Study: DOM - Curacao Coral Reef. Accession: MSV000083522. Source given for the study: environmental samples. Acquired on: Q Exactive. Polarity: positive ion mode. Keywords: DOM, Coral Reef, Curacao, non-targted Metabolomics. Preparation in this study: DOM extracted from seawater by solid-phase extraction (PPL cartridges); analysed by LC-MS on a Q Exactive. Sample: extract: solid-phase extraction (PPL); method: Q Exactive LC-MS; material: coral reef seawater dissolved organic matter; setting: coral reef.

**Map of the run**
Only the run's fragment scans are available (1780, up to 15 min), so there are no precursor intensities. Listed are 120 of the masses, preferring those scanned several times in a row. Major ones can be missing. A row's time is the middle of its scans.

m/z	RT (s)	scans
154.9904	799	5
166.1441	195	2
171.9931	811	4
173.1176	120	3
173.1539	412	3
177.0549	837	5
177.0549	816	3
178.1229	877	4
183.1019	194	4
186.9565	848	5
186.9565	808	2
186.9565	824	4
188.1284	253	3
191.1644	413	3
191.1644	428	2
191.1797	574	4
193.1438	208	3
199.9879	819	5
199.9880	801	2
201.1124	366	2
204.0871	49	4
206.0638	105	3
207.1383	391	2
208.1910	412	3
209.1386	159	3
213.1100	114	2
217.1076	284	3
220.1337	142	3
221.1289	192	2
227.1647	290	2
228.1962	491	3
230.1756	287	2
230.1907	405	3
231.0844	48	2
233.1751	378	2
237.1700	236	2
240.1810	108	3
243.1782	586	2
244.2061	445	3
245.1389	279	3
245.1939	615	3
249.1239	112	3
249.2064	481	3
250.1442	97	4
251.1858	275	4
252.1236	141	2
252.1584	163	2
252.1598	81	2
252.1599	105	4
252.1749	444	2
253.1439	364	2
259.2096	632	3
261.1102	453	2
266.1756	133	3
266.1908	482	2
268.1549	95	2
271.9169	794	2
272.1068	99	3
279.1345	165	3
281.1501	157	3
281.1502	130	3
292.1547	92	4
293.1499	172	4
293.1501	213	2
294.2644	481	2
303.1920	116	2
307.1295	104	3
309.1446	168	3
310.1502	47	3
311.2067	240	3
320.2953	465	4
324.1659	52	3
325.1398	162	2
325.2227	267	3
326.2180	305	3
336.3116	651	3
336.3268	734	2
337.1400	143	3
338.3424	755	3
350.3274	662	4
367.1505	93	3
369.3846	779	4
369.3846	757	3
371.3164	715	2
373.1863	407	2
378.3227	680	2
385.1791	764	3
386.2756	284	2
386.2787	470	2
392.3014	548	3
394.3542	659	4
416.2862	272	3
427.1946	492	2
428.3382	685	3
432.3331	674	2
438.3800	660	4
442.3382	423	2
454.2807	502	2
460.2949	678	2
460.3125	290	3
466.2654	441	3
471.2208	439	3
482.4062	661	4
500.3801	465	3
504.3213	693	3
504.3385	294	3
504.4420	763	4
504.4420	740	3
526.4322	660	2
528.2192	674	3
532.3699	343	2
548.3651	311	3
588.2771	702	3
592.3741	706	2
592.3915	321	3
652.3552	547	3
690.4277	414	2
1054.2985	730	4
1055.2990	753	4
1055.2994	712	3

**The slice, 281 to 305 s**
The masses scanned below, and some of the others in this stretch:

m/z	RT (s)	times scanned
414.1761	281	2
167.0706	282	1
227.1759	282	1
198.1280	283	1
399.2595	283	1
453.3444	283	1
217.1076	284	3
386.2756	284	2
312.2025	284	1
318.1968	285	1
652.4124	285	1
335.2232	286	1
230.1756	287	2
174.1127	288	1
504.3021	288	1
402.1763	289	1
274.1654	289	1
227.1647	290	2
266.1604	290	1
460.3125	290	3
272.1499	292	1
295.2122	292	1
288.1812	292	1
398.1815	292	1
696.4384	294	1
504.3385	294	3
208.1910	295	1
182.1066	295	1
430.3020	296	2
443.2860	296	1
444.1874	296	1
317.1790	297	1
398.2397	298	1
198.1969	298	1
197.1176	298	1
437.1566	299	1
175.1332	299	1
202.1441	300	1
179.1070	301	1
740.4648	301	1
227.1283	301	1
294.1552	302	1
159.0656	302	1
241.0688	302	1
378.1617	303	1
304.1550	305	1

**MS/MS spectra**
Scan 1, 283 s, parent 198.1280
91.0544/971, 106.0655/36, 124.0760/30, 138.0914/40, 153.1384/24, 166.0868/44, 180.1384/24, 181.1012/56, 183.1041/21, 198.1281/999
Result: Ion formula C14H16N+; adduct and structure open. Class: Benzene and substituted derivatives.
Fragment ions: m/z 198.1281 C14H16N+ (precursor) | m/z 181.1012 C14H13+ (NH3 lost) | m/z 91.0544 C7H7+

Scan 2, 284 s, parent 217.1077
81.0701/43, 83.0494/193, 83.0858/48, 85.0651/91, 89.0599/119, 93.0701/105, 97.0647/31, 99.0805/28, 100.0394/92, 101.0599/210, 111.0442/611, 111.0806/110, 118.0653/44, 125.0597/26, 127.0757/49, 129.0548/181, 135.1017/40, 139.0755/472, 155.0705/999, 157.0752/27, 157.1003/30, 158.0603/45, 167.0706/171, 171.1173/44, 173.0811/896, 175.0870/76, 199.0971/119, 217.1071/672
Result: [M+H]+ of C10H16O5; best candidate, uncertain: Lactone G (AA-DEG), O=C1CCCCC(=O)OCCOCCO1.
Fragment ions: m/z 217.1071 C10H17O5+ (precursor) | m/z 199.0971 C10H15O4+ (H2O lost) | m/z 173.0811 C8H13O4+ (C2H4O lost) | m/z 167.0706 C9H11O3+ | m/z 155.0705 C8H11O3+ (C2H6O2 lost) | m/z 139.0755 C8H11O2+ (C2H6O3 lost) | m/z 135.1017 C6H15O3+ (C4H2O2 lost) | m/z 129.0548 C6H9O3+ (C4H8O2 lost) | m/z 127.0757 C7H11O2+ (C3H6O3 lost) | m/z 111.0806 C7H11O+ | m/z 111.0442 C6H7O2+ | m/z 101.0599 C5H9O2+ | m/z 93.0701 C7H9+ | m/z 89.0599 C4H9O2+ | m/z 85.0651 C5H9O+ | m/z 83.0858 C6H11+ | m/z 83.0494 C5H7O+ | m/z 81.0701 C6H9+
Chance of each structure for C10H16O5 [M+H]+: Lactone G (AA-DEG), O=C1CCCCC(=O)OCCOCCO1 (0.60) | other (0.40)

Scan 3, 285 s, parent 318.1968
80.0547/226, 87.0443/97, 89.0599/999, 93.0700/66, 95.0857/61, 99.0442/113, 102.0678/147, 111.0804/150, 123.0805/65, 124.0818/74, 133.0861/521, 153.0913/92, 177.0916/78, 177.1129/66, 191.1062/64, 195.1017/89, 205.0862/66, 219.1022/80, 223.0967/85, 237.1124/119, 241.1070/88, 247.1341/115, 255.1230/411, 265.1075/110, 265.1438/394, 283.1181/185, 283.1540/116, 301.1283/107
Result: Low-mass fragments fit 111.0804 C7H11O+, 99.0442 C5H7O2+, 95.0857 C7H11+, 93.0700 C7H9+, 89.0599 C4H9O2+, 87.0443 C4H7O2+.

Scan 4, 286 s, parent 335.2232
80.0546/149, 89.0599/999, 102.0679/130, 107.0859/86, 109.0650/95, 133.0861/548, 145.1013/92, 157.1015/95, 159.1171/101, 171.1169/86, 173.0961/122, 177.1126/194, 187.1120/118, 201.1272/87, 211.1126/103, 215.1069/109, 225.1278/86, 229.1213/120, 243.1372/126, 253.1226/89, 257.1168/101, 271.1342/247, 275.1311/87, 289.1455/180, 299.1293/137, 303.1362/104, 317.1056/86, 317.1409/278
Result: C20H31O4+; most likely C20H30O4 as [M+H]+. No structure assigned.
Fragment ions: m/z 201.1272 C14H17O+ | m/z 187.1120 C13H15O+ | m/z 173.0961 C12H13O+ | m/z 171.1169 C13H15+ | m/z 159.1171 C12H15+ | m/z 157.1015 C12H13+ | m/z 145.1013 C11H13+ | m/z 109.0650 C7H9O+ | m/z 107.0859 C8H11+

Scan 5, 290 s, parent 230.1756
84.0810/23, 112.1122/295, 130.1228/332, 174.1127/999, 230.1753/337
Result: [M+H]+ of C12H23NO3, probably Icaridin, CCC(C)OC(=O)N1CCCCC1CCO. Class: Piperidines.
Fragment ions: m/z 230.1753 C12H24NO3+ (precursor) | m/z 174.1127 C8H16NO3+ (C4H8 lost) | m/z 130.1228 C7H16NO+ | m/z 112.1122 C7H14N+
Chance of each structure for C12H23NO3 [M+H]+: Icaridin, CCC(C)OC(=O)N1CCCCC1CCO (0.81) | other (0.19)

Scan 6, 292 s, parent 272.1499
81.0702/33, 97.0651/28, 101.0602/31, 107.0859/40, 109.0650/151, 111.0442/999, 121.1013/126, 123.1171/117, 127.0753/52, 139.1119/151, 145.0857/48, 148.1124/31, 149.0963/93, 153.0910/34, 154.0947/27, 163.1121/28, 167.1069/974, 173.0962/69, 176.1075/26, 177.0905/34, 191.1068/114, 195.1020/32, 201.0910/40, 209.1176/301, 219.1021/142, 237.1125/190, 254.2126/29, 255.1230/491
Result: C13H22NO5+; most likely C13H18O5 as [M+NH4]+. No structure assigned.
Fragment ions: m/z 255.1230 C13H19O5+ (NH3 lost) | m/z 237.1125 C13H17O4+ (H2O + NH3 lost) | m/z 219.1021 C13H15O3+ (2 H2O + NH3 lost) | m/z 209.1176 C12H17O3+ (CH5NO2 lost) | m/z 201.0910 C13H13O2+ | m/z 191.1068 C12H15O2+ | m/z 173.0962 C12H13O+ | m/z 167.1069 C10H15O2+ | m/z 149.0963 C10H13O+ | m/z 145.0857 C7H13O3+ | m/z 139.1119 C9H15O+ | m/z 127.0753 C7H11O2+ | m/z 123.1171 C9H15+ | m/z 121.1013 C9H13+ | m/z 111.0442 C6H7O2+ | m/z 109.0650 C7H9O+

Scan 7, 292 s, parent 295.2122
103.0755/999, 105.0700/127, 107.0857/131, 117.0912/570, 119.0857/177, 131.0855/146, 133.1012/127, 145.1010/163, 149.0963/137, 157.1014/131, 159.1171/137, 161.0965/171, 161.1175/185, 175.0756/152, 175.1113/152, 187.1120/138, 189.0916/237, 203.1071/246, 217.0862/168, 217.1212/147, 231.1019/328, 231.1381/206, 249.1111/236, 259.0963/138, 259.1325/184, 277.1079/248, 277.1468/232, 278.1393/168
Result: C14H31O6+; most likely C14H30O6 as [M+H]+. No structure assigned.
Fragment ions: m/z 161.1175 C8H17O3+ | m/z 161.0965 C11H13O+ | m/z 159.1171 C12H15+ | m/z 157.1014 C12H13+ | m/z 149.0963 C10H13O+ | m/z 145.1010 C11H13+ | m/z 133.1012 C10H13+ | m/z 131.0855 C10H11+ | m/z 119.0857 C9H11+ | m/z 117.0912 C6H13O2+ | m/z 107.0857 C8H11+ | m/z 105.0700 C8H9+ | m/z 103.0755 C5H11O2+

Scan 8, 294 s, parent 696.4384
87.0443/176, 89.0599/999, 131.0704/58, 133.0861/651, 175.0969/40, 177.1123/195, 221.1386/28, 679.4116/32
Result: [M+NH4]+ of C30H62O16, probably HO-PEG15-OH, OCCOCCOCCOCCOCCOCCOCCOCCOCCOCCOCCOCCOCCOCCOCCO. Class: Organooxygen compounds.
Fragment ions: m/z 177.1123 C8H17O4+ | m/z 175.0969 C8H15O4+ | m/z 133.0861 C6H13O3+ | m/z 131.0704 C6H11O3+ | m/z 89.0599 C4H9O2+ | m/z 87.0443 C4H7O2+
Chance of each structure for C30H62O16 [M+NH4]+: HO-PEG15-OH, OCCOCCOCCOCCOCCOCCOCCOCCOCCOCCOCCOCCOCCOCCOCCO (0.89) | other (0.11)

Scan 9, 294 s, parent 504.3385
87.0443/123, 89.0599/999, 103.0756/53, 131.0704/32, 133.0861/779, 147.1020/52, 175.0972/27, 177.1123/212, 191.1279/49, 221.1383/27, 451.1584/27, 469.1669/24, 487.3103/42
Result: [M+NH4]+ of C22H46O11; best candidate, uncertain: CCOCCOCCOCCOCCOCCOCCOCCOCCOCCOCCO. Class: Organooxygen compounds.
Fragment ions: m/z 191.1279 C9H19O4+ | m/z 177.1123 C8H17O4+ | m/z 147.1020 C7H15O3+ | m/z 133.0861 C6H13O3+ | m/z 103.0756 C5H11O2+ | m/z 89.0599 C4H9O2+ | m/z 87.0443 C4H7O2+
Chance of each structure for C22H46O11 [M+NH4]+: CCOCCOCCOCCOCCOCCOCCOCCOCCOCCOCCO (0.61) | OCCOCCOCCOCCOCCCCOCCOCCOCCOCCOCCO (0.03) | other (0.36)

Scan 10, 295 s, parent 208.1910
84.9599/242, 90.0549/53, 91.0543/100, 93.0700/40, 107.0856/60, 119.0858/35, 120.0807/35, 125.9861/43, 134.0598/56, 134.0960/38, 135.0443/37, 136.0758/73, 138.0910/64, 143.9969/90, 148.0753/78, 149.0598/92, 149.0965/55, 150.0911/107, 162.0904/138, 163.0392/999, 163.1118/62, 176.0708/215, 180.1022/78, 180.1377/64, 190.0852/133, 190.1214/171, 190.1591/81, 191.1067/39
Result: Ion formula probably C10H26NO3+. The call may need more than this one scan.

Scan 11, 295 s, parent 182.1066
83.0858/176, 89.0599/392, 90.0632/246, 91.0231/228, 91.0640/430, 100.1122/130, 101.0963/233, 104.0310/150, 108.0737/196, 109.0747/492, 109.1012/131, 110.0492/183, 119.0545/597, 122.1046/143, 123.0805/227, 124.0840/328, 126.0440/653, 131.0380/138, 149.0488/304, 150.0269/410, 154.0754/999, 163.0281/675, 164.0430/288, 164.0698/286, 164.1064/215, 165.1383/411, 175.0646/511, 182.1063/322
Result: Precursor loses C2H4 to 154.0754, C4H8 to 126.0440. Low-mass fragments fit 123.0805 C8H11O+, 109.1012 C8H13+, 101.0963 C6H13O+, 100.1122 C6H14N+.

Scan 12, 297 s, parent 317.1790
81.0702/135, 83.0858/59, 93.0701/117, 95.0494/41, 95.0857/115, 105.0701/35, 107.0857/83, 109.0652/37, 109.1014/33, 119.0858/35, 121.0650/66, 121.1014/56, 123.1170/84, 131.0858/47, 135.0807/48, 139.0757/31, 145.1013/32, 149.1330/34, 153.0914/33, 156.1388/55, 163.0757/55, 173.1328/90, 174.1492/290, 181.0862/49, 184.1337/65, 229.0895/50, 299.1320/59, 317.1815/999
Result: Low-mass fragments fit 173.1328 C13H17+, 153.0914 C9H13O2+, 149.1330 C11H17+, 145.1013 C11H13+, 139.0757 C8H11O2+, 131.0858 C10H11+, 123.1170 C9H15+, 121.1014 C9H13+, 119.0858 C9H11+, 109.1014 C8H13+, 109.0652 C7H9O+, 107.0857 C8H11+, 105.0701 C8H9+, 95.0857 C7H11+, 95.0494 C6H7O+, 93.0701 C7H9+, 83.0858 C6H11+, 81.0702 C6H9+.

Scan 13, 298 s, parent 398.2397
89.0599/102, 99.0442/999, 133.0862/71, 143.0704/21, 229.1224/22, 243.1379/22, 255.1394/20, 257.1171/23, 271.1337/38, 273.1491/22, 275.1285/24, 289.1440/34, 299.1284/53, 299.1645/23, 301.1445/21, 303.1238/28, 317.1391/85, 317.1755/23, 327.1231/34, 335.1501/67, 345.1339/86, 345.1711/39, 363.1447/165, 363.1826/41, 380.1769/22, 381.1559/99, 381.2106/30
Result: C17H36NO9+; most likely C17H32O9 as [M+NH4]+. No structure assigned.
Fragment ions: m/z 133.0862 C6H13O3+ | m/z 99.0442 C5H7O2+ | m/z 89.0599 C4H9O2+
Chance of each structure for C17H32O9 [M+NH4]+: C=CC(=O)OCCOCCOCCOCCOCCOCCOCCO (0.44) | other (0.56)

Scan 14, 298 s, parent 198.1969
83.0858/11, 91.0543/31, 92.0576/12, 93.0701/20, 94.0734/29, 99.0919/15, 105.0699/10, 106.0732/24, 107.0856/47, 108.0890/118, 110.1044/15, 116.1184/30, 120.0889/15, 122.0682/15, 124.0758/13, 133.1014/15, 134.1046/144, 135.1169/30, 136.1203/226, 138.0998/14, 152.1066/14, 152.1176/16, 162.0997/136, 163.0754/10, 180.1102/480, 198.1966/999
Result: Low-mass fragments fit 116.1184 C5H14N3+.

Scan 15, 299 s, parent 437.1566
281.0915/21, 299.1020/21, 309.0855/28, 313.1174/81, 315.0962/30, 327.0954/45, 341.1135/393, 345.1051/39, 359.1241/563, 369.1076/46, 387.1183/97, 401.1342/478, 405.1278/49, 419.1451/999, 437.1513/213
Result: Tentative formulas, best first: C20H25N2O9+, score 0.86. The first would be C20H24N2O9 as [M+H]+. If C20H25N2O9+: fragment formulas: 419.1451 C20H23N2O8+, 401.1342 C20H21N2O7+, 387.1183 C19H19N2O7+, 369.1076 C19H17N2O6+, 359.1241 C18H19N2O6+, 341.1135 C18H17N2O5+. Precursor loses H2O to 419.1451, 2 H2O to 401.1342.

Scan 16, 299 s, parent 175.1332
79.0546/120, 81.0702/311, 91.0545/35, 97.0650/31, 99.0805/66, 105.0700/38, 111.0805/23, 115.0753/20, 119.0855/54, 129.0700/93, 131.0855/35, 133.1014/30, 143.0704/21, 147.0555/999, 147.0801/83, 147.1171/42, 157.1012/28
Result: C9H19O3+; most likely C9H18O3 as [M+H]+. No structure assigned.

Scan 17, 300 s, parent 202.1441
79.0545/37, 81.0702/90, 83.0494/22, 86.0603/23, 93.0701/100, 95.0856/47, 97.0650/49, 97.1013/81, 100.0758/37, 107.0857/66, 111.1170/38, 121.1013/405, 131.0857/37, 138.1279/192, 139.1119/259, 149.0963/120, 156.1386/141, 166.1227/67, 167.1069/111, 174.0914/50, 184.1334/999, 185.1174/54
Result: [M+H]+ of C10H19NO3; best candidate, uncertain: 10-amino-10-oxodecanoic acid, NC(=O)CCCCCCCCC(=O)O. Class: Fatty Acyls.
Fragment ions: m/z 185.1174 C10H17O3+ (NH3 lost) | m/z 184.1334 C10H18NO2+ (H2O lost) | m/z 167.1069 C10H15O2+ (H2O + NH3 lost) | m/z 166.1227 C10H16NO+ (2 H2O lost) | m/z 156.1386 C9H18NO+ (CH2O2 lost) | m/z 149.0963 C10H13O+ (2 H2O + NH3 lost) | m/z 139.1119 C9H15O+ (CH5NO2 lost) | m/z 138.1279 C9H16N+ (CH2O2 + H2O lost) | m/z 121.1013 C9H13+ | m/z 107.0857 C8H11+ | m/z 97.1013 C7H13+ | m/z 97.0650 C6H9O+ | m/z 95.0856 C7H11+ | m/z 93.0701 C7H9+ | m/z 81.0702 C6H9+
Chance of each structure for C10H19NO3 [M+H]+: 10-amino-10-oxodecanoic acid, NC(=O)CCCCCCCCC(=O)O (0.62) | 8-amino-3,6-dimethyl-8-oxooctanoic acid, CC(CCC(C)CC(=O)O)CC(N)=O (0.08) | other (0.30)

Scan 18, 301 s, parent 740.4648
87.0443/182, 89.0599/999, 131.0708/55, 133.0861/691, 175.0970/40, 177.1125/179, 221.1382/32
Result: [M+NH4]+ of C32H66O17, probably HO-PEG16-OH, OCCOCCOCCOCCOCCOCCOCCOCCOCCOCCOCCOCCOCCOCCOCCOCCO. Class: Organooxygen compounds.
Fragment ions: m/z 177.1125 C8H17O4+ | m/z 133.0861 C6H13O3+ | m/z 131.0708 C6H11O3+ | m/z 89.0599 C4H9O2+ | m/z 87.0443 C4H7O2+
Chance of each structure for C32H66O17 [M+NH4]+: HO-PEG16-OH, OCCOCCOCCOCCOCCOCCOCCOCCOCCOCCOCCOCCOCCOCCOCCOCCO (0.84) | other (0.16)

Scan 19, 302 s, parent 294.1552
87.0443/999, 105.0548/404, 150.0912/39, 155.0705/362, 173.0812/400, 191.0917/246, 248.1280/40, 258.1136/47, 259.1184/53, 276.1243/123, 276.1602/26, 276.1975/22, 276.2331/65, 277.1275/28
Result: [M+NH4]+ of C12H20O7; best candidate, uncertain: 3R-[3R-(3R-Hydroxybutyryloxy)-butyryloxy)buteric acid, CC(O)CC(=O)OC(C)CC(=O)OC(C)CC(=O)O. Class: Carboxylic acids and derivatives.
Fragment ions: m/z 259.1184 C12H19O6+ (H2O + NH3 lost) | m/z 191.0917 C8H15O5+ | m/z 173.0812 C8H13O4+ | m/z 155.0705 C8H11O3+ | m/z 105.0548 C4H9O3+ | m/z 87.0443 C4H7O2+
Chance of each structure for C12H20O7 [M+NH4]+: 3R-[3R-(3R-Hydroxybutyryloxy)-butyryloxy)buteric acid, CC(O)CC(=O)OC(C)CC(=O)OC(C)CC(=O)O (0.69) | other (0.31)

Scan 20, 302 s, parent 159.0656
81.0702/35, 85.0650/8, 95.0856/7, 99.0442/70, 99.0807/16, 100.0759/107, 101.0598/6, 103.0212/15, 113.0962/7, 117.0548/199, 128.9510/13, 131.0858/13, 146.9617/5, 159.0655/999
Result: C7H11O4+; most likely C7H10O4 as [M+H]+. No structure assigned.
Fragment ions: m/z 159.0655 C7H11O4+ (precursor) | m/z 117.0548 C5H9O3+ (C2H2O lost) | m/z 99.0442 C5H7O2+ (C2H4O2 lost) | m/z 81.0702 C6H9+ (CH2O4 lost)

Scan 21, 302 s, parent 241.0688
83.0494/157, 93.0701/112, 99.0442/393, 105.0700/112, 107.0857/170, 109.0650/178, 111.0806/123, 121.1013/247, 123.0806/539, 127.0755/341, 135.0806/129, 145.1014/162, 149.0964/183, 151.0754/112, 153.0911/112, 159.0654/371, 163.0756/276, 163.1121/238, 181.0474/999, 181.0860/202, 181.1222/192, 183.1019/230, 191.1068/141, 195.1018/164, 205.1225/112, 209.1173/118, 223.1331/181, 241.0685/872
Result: C9H14NaO6+; most likely C9H14O6 as [M+Na]+. No structure assigned.
Fragment ions: m/z 241.0685 C9H14NaO6+ (precursor) | m/z 181.0474 C7H10NaO4+ (C2H4O2 lost) | m/z 159.0654 C7H11O4+ (C2H3NaO2 lost) | m/z 127.0755 C7H11O2+ | m/z 123.0806 C8H11O+ | m/z 111.0806 C7H11O+ | m/z 109.0650 C7H9O+ | m/z 105.0700 C8H9+ | m/z 99.0442 C5H7O2+ | m/z 93.0701 C7H9+ | m/z 83.0494 C5H7O+
Chance of each structure for C9H14O6 [M+Na]+: triacetin, CC(=O)OCC(COC(C)=O)OC(C)=O (0.20) | 1,1-diacetyloxypropan-2-yl acetate, CC(=O)OC(C)C(OC(C)=O)OC(C)=O (0.08) | other (0.72)

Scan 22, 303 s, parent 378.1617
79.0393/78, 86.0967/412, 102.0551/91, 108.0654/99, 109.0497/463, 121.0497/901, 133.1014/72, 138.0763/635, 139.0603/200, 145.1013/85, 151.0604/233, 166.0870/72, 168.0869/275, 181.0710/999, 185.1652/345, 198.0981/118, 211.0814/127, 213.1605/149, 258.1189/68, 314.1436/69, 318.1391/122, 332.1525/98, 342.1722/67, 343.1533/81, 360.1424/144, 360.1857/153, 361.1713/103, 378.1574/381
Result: Precursor loses C2H4O2 to 318.1391, C6H12O6 to 198.0981. Low-mass fragments fit 151.0604 C5H11O5+, 145.1013 C11H13+, 133.1014 C10H13+, 121.0497 C4H9O4+, 109.0497 C3H9O4+, 108.0654 C3H10NO3+, 102.0551 C4H8NO2+, 86.0967 C5H12N+, 79.0393 C2H7O3+.

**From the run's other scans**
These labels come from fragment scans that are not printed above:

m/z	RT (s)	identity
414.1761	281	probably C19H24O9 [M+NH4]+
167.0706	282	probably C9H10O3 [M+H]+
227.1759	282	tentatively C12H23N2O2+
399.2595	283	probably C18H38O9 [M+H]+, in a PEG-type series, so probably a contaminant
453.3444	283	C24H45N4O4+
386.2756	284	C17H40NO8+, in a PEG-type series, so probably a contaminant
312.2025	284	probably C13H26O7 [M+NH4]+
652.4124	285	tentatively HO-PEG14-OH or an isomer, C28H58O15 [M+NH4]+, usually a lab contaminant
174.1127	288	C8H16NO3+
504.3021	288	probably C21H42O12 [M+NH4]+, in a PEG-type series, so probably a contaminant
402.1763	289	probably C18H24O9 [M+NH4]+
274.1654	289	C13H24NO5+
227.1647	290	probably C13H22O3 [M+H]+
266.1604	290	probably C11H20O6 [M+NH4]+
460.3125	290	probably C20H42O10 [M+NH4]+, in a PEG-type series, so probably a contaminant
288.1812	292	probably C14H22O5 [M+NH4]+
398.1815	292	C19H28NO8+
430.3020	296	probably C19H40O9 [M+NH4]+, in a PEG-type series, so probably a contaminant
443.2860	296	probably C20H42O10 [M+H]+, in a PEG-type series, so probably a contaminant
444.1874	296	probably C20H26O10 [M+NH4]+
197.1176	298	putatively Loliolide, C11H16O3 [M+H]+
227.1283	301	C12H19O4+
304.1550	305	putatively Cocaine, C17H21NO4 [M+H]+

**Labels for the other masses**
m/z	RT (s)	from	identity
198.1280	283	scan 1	C14H16N+
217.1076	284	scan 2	tentatively Lactone G (AA-DEG), C10H16O5 [M+H]+, usually a lab contaminant
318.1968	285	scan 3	unassigned
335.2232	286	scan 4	probably C20H30O4 [M+H]+
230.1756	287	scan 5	likely Icaridin, C12H23NO3 [M+H]+
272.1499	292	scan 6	probably C13H18O5 [M+NH4]+
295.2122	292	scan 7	probably C14H30O6 [M+H]+
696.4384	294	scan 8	likely HO-PEG15-OH, C30H62O16 [M+NH4]+, usually a lab contaminant
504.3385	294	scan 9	tentatively CCOCCOCCOCCOCCOCCOCCOCCOCCOCCOCCO, C22H46O11 [M+NH4]+, usually a lab contaminant
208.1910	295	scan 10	tentatively C10H26NO3+
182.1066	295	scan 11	unassigned
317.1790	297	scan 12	unassigned
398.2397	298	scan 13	probably C17H32O9 [M+NH4]+
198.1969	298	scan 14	unassigned
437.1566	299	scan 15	unassigned
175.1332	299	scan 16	probably C9H18O3 [M+H]+
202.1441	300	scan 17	tentatively 10-amino-10-oxodecanoic acid, C10H19NO3 [M+H]+
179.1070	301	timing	probably [M+H-H2O]+ of the molecule that gives 197.1176 (putatively Loliolide)
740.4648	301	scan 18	likely HO-PEG16-OH, C32H66O17 [M+NH4]+, usually a lab contaminant
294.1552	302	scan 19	tentatively 3R-[3R-(3R-Hydroxybutyryloxy)-butyryloxy)buteric acid, C12H20O7 [M+NH4]+
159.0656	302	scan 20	probably C7H10O4 [M+H]+
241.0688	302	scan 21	probably C9H14O6 [M+Na]+
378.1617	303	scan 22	unassigned

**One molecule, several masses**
- At 298 s, 2 masses probably come from one molecule, putatively Loliolide (C11H16O3): 197.1176 [M+H]+ and 179.1070 [M+H-H2O]+.